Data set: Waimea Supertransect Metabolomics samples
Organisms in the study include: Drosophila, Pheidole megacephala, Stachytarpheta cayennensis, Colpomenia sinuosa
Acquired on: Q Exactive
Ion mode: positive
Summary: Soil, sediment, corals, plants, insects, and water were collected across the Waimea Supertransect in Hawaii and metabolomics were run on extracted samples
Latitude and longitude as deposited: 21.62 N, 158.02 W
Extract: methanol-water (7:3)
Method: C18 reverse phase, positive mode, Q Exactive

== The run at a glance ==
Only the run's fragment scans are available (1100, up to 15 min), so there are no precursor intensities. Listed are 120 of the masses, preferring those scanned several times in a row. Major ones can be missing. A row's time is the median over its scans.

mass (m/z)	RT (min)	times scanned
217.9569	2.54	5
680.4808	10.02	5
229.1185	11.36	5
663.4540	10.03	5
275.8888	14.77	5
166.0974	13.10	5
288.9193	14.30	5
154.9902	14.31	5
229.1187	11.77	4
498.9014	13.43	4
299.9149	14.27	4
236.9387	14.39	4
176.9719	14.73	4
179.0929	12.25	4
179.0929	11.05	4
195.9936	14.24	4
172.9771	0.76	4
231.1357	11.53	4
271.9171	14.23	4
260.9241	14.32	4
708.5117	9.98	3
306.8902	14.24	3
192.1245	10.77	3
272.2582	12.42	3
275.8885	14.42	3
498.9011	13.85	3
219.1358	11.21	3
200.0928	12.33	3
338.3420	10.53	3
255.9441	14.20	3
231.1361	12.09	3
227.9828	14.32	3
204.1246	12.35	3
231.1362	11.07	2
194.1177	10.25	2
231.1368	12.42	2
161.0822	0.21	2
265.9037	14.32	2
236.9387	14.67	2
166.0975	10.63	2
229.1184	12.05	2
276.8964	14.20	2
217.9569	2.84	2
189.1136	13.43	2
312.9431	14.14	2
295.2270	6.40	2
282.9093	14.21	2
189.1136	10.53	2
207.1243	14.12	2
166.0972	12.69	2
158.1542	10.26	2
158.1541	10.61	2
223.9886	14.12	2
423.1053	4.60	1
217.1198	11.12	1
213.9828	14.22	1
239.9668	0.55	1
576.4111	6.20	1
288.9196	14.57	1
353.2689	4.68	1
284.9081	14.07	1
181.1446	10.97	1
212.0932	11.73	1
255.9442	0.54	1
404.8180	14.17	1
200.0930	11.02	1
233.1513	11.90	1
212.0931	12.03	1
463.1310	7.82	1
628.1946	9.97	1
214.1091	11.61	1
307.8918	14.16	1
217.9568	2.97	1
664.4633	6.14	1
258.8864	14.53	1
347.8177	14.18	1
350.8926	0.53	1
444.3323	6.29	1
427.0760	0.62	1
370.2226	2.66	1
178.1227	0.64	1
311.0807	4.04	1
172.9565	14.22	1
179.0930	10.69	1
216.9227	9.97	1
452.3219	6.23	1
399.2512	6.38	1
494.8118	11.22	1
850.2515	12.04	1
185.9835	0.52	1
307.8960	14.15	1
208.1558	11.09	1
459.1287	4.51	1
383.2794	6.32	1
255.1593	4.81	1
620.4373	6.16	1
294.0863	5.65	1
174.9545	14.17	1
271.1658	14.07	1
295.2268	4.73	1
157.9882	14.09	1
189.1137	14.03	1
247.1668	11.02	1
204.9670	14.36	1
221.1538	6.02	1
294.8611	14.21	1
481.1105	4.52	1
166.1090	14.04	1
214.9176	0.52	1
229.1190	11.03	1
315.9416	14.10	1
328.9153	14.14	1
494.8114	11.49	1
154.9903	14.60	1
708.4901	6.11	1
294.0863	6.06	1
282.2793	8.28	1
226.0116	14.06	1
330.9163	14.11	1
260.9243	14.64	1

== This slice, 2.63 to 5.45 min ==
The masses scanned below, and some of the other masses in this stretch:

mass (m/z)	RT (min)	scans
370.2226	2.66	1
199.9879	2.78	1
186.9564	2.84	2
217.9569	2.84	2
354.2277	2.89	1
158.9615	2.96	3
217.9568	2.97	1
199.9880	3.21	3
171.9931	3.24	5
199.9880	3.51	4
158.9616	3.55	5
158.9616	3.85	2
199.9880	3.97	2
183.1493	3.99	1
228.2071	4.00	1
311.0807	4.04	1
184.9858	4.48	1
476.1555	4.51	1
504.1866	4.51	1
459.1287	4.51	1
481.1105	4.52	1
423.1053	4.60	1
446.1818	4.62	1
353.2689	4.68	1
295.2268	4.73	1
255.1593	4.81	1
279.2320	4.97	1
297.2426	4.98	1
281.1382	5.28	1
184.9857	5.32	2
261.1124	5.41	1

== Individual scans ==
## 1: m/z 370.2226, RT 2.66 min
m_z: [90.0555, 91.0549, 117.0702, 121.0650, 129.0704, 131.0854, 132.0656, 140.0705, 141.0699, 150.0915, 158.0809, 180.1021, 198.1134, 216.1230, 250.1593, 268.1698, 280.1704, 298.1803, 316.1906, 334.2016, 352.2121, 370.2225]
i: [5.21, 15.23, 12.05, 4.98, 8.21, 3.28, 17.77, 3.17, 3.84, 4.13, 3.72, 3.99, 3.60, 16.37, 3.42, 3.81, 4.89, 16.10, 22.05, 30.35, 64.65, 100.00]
Likely formula C19H31NO6 ([M+H]+, ion C19H32NO6+). Confidence 0.99.
Annotated peaks: 90.0555: C3H8NO2+ | 91.0549: C7H7+ | 117.0702: C9H9+ | 121.0650: C8H9O+ | 129.0704: C10H9+ | 131.0854: C10H11+ | 132.0656: C5H10NO3+ | 140.0705: C7H10NO2+ | 141.0699: C11H9+ | 150.0915: C9H12NO+ | 158.0809: C7H12NO3+ | 180.1021: C10H14NO2+ | 198.1134: C10H16NO3+ | 216.1230: C10H18NO4+ | 250.1593: C18H20N+ | 268.1698: C18H22NO+ | 280.1704: C19H22NO+ | 298.1803: C19H24NO2+ | 316.1906: C19H26NO3+ (loss of 3 H2O) | 334.2016: C19H28NO4+ (loss of 2 H2O) | 352.2121: C19H30NO5+ (loss of H2O) | 370.2225: precursor
Candidates for C19H31NO6 [M+H]+, with the chance of each: OCC1NC(C(O)CCCC(O)CC(O)Cc2ccccc2)C(O)C1O (in silico), p=14% | not listed, p=86%

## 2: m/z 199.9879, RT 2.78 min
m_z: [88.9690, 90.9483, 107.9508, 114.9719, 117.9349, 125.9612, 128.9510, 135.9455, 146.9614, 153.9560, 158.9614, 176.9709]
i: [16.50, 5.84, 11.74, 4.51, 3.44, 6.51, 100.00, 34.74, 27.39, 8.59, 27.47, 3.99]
Likely inorganic or metal-containing ion. Confidence 0.80.

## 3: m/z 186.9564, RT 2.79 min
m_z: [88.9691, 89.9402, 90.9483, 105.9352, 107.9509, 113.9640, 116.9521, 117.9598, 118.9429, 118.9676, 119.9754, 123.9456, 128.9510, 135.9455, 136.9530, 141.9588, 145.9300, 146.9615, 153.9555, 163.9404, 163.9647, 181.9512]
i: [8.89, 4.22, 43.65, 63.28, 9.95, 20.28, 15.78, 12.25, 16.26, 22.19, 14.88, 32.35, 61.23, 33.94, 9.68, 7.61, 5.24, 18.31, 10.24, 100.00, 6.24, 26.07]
Likely inorganic or metal-containing ion. Confidence 0.80.

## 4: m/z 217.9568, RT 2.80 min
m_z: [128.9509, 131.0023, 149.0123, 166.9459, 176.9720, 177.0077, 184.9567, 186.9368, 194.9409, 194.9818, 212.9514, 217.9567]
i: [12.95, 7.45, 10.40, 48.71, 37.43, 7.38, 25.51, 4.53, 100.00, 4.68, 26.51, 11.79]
Likely inorganic or metal-containing ion. Confidence 0.80.

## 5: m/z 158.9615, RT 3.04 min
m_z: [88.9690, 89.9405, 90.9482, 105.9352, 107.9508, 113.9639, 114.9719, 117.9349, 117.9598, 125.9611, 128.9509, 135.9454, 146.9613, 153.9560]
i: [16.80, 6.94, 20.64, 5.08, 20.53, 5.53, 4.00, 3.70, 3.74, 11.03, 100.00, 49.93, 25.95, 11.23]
Likely salt cluster ion. Confidence 0.80.

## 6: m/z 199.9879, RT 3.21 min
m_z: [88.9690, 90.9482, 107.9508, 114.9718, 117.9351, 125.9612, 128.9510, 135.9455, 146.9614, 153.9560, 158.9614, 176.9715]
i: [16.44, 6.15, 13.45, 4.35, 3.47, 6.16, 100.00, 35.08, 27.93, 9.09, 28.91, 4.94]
Likely inorganic or metal-containing ion. Confidence 0.80.

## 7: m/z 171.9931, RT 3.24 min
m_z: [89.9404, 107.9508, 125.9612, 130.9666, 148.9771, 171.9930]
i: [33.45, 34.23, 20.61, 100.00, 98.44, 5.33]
Likely inorganic or metal-containing ion. Confidence 0.80.

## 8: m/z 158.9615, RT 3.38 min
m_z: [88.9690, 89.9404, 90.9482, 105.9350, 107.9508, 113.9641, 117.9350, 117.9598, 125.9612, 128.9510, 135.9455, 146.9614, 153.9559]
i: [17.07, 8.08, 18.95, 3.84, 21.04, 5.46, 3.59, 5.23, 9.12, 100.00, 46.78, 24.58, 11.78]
Likely salt cluster ion. Confidence 0.80.

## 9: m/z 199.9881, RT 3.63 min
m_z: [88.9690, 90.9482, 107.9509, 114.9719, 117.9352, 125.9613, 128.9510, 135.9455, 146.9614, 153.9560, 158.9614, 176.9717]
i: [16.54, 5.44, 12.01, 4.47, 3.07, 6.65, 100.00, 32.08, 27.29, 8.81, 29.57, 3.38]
Likely inorganic or metal-containing ion. Confidence 0.80.

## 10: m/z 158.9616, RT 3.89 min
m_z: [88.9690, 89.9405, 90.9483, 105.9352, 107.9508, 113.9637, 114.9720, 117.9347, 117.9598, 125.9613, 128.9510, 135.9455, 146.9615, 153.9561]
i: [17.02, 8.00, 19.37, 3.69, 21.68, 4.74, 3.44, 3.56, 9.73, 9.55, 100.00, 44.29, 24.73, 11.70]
Likely salt cluster ion. Confidence 0.80.

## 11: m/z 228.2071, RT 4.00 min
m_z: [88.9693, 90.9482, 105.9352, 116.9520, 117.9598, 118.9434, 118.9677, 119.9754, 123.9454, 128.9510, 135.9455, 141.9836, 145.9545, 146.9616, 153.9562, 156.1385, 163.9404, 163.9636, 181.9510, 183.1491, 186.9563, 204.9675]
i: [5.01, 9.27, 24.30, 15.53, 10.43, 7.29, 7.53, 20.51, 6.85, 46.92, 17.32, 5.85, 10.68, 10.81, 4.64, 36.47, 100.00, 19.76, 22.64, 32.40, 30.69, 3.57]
Likely inorganic or metal-containing ion. Confidence 0.80.

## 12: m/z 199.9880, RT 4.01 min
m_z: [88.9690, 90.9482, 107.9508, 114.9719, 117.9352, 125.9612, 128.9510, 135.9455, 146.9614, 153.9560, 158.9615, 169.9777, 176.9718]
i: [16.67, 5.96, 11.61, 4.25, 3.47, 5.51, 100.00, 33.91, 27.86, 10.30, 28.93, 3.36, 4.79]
Likely inorganic or metal-containing ion. Confidence 0.80.

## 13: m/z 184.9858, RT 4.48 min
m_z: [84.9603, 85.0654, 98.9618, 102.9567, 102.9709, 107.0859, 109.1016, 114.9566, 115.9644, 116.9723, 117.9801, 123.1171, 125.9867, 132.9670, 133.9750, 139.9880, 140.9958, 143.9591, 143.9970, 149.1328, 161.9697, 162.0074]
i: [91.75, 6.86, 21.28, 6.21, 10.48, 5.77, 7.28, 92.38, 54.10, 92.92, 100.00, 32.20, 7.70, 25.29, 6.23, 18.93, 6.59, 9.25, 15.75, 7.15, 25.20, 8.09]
Likely inorganic or metal-containing ion. Confidence 0.80.

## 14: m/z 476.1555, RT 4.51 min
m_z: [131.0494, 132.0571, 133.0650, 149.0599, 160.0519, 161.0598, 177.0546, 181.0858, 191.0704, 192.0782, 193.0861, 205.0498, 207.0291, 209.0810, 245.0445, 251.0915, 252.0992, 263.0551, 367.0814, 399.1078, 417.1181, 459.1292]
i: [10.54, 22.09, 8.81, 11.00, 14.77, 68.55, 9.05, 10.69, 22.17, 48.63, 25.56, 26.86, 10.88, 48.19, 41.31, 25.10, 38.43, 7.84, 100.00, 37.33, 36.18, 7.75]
The ion is C23H26NO10+. Confidence 1.00.
Annotated peaks: 131.0494: C9H7O+ | 132.0571: C9H8O+• | 133.0650: C9H9O+ | 149.0599: C9H9O2+ | 160.0519: C10H8O2+• | 161.0598: C10H9O2+ | 177.0546: C10H9O3+ | 181.0858: C10H13O3+ | 191.0704: C11H11O3+ | 192.0782: C11H12O3+• | 193.0861: C11H13O3+ | 205.0498: C11H9O4+ | 207.0291: C10H7O5+ | 209.0810: C11H13O4+ | 245.0445: C13H9O5+ | 251.0915: C13H15O5+ | 252.0992: C13H16O5+• | 263.0551: C13H11O6+ | 367.0814: C20H15O7+ | 399.1078: C21H19O8+ (loss of C2H7NO2) | 417.1181: C21H21O9+ (loss of C2H5NO) | 459.1292: C23H23O10+ (loss of NH3)

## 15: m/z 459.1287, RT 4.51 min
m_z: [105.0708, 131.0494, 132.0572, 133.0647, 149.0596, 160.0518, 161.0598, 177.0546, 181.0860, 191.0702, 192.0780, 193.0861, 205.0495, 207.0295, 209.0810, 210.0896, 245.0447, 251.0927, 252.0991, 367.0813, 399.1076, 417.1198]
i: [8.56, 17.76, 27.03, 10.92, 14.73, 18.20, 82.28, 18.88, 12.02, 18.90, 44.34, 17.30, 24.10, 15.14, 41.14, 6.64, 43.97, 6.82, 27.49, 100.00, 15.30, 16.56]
The ion is C23H23O10+. Confidence 0.99.
Annotated peaks: 105.0708: C8H9+ | 131.0494: C9H7O+ | 132.0572: C9H8O+• | 133.0647: C9H9O+ | 149.0596: C9H9O2+ | 160.0518: C10H8O2+• | 161.0598: C10H9O2+ | 177.0546: C10H9O3+ | 181.0860: C10H13O3+ | 191.0702: C11H11O3+ | 192.0780: C11H12O3+• | 193.0861: C11H13O3+ | 205.0495: C11H9O4+ | 207.0295: C10H7O5+ | 209.0810: C11H13O4+ | 245.0447: C13H9O5+ | 251.0927: C13H15O5+ | 252.0991: C13H16O5+• | 367.0813: C20H15O7+ (loss of C3H8O3) | 399.1076: C21H19O8+ (loss of C2H4O2) | 417.1198: C21H21O9+ (loss of C2H2O)

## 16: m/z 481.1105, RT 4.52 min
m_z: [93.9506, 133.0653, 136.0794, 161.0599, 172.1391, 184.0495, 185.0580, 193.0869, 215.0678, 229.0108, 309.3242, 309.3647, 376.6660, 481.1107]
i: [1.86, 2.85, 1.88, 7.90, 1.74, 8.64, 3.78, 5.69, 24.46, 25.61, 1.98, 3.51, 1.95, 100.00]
Tentatively COc1cc(C2Oc3c(OC)cc4ccc(=O)oc4c3OC2COC(C)=O)cc(OC)c1O or a related isomer (C23H22O10, [M+Na]+). Confidence 0.51.
Annotated peaks: 133.0653: C9H9O+ | 161.0599: C10H9O2+ | 184.0495: C10H9NaO2+• | 185.0580: C10H10NaO2+ | 193.0869: C11H13O3+ | 215.0678: C11H12NaO3+ | 229.0108: C10H6NaO5+ | 481.1107: precursor
Candidates for C23H22O10 [M+Na]+, with the chance of each: COc1cc(C2Oc3c(OC)cc4ccc(=O)oc4c3OC2COC(C)=O)cc(OC)c1O, p=38% | COc1cc(C2Oc3c(c(OC)cc4ccc(=O)oc34)OC2COC(C)=O)cc(OC)c1O (in silico), p=4% | not listed, p=58%

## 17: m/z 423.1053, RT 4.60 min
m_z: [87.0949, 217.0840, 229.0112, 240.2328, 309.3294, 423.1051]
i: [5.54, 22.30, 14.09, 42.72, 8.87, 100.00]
Likely formula C21H20O8 ([M+Na]+, ion C21H20NaO8+).

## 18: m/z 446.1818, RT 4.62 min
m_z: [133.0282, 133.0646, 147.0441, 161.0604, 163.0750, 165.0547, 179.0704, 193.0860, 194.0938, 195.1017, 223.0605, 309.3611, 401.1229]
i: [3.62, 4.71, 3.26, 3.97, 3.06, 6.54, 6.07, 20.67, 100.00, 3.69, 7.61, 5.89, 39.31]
Best ion formula, uncertain: C23H28NO8+. This ion alone may not settle the call. Confidence 0.70.
Annotated peaks: 133.0646: C9H9O+ | 165.0547: C9H9O3+ | 179.0704: C10H11O3+ | 193.0860: C11H13O3+ | 194.0938: C11H14O3+• | 223.0605: C11H11O5+ | 401.1229: C21H21O8+ (loss of C2H7N)

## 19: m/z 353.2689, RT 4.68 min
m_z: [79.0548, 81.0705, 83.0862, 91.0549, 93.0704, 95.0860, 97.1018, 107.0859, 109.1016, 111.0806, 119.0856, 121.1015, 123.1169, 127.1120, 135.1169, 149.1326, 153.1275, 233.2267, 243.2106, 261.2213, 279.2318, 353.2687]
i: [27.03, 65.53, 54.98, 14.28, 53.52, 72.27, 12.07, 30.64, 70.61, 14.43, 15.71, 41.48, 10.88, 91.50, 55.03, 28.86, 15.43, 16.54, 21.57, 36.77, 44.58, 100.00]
Tentatively the lipid MG 18:2;O (C21H38O5, [M+H-H2O]+). Confidence 0.52.
Annotated peaks: 79.0548: C6H7+ | 81.0705: C6H9+ | 83.0862: C6H11+ | 91.0549: C7H7+ | 93.0704: C7H9+ | 95.0860: C7H11+ | 97.1018: C7H13+ | 107.0859: C8H11+ | 109.1016: C8H13+ | 111.0806: C7H11O+ | 119.0856: C9H11+ | 121.1015: C9H13+ | 123.1169: C9H15+ | 127.1120: C8H15O+ | 135.1169: C10H15+ | 149.1326: C11H17+ | 153.1275: C10H17O+ | 233.2267: C17H29+ | 243.2106: C18H27+ | 261.2213: C18H29O+ (loss of C3H8O3) | 279.2318: C18H31O2+ (loss of C3H6O2) | 353.2687: precursor

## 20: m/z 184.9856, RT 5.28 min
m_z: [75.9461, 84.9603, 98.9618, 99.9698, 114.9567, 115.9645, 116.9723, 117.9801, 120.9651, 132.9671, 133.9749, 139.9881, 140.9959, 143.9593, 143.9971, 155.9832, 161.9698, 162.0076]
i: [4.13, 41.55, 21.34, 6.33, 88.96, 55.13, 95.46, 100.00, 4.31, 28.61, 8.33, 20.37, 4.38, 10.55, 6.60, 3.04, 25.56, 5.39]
Likely inorganic or metal-containing ion. Confidence 0.80.

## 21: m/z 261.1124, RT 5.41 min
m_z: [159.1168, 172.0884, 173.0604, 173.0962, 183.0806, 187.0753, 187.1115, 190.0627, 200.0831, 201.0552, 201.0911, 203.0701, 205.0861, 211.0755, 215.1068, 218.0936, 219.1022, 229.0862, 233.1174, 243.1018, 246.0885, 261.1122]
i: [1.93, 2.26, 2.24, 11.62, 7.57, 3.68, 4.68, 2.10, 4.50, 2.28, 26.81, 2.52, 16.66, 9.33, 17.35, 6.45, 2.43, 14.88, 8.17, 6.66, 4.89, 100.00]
The ion is C15H17O4+. Confidence 0.99.
Annotated peaks: 159.1168: C12H15+ | 173.0604: C11H9O2+ (loss of C4H8O2) | 173.0962: C12H13O+ (loss of C3H4O3) | 183.0806: C13H11O+ (loss of C2H6O3) | 187.0753: C12H11O2+ (loss of C3H6O2) | 187.1115: C13H15O+ (loss of C2H2O3) | 200.0831: C13H12O2+• | 201.0552: C12H9O3+ (loss of C3H8O) | 201.0911: C13H13O2+ (loss of C2H4O2) | 203.0701: C12H11O3+ (loss of C3H6O) | 205.0861: C12H13O3+ (loss of C3H4O) | 211.0755: C14H11O2+ | 215.1068: C14H15O2+ (loss of CH2O2) | 218.0936: C13H14O3+• | 219.1022: C13H15O3+ (loss of C2H2O) | 229.0862: C14H13O3+ (loss of CH4O) | 233.1174: C14H17O3+ (loss of CO) | 243.1018: C15H15O3+ (loss of H2O) | 246.0885: C14H14O4+• | 261.1122: precursor

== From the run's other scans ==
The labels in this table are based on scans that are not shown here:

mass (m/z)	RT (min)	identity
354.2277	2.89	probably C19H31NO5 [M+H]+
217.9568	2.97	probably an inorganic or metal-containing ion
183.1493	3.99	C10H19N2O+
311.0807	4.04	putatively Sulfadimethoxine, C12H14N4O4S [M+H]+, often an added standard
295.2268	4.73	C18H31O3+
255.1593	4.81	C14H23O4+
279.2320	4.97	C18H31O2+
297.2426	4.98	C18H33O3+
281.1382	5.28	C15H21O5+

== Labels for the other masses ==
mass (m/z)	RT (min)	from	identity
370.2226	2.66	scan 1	probably C19H31NO6 [M+H]+
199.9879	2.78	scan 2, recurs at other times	probably an inorganic or metal-containing ion (perhaps background, or a peak's tail)
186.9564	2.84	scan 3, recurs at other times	probably an inorganic or metal-containing ion (perhaps background, or a peak's tail)
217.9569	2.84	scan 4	probably an inorganic or metal-containing ion
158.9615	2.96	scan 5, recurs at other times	probably a salt cluster ion (perhaps background, or a peak's tail)
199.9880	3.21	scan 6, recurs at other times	probably an inorganic or metal-containing ion (perhaps background, or a peak's tail)
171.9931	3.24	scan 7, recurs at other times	probably an inorganic or metal-containing ion (perhaps background, or a peak's tail)
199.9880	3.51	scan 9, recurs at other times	probably an inorganic or metal-containing ion (perhaps background, or a peak's tail)
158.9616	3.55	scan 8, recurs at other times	probably a salt cluster ion (perhaps background, or a peak's tail)
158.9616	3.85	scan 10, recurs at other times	probably a salt cluster ion (perhaps background, or a peak's tail)
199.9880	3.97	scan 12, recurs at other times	probably an inorganic or metal-containing ion (perhaps background, or a peak's tail)
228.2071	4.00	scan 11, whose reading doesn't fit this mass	unassigned
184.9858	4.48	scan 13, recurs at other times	probably an inorganic or metal-containing ion (perhaps background, or a peak's tail)
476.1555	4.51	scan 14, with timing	probably [M+NH4]+ of the molecule that gives 481.1105 (C23H22O10)
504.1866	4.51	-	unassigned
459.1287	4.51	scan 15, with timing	probably [M+H]+ of the molecule that gives 481.1105 (C23H22O10)
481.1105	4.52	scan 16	tentatively COc1cc(C2Oc3c(OC)cc4ccc(=O)oc4c3OC2COC(C)=O)cc(OC)c1O or an isomer, C23H22O10 [M+Na]+
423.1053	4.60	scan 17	probably C21H20O8 [M+Na]+
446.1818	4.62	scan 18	tentatively C23H28NO8+
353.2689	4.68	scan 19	tentatively MG 18:2;O, C21H38O5 [M+H-H2O]+
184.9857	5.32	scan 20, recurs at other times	probably an inorganic or metal-containing ion (perhaps background, or a peak's tail)
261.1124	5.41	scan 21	C15H17O4+

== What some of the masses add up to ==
- At 4.52 min, 3 masses probably come from one molecule, tentatively COc1cc(C2Oc3c(OC)cc4ccc(=O)oc4c3OC2COC(C)=O)cc(OC)c1O or an isomer (C23H22O10): 481.1105 [M+Na]+, 459.1287 [M+H]+ and 476.1555 [M+NH4]+.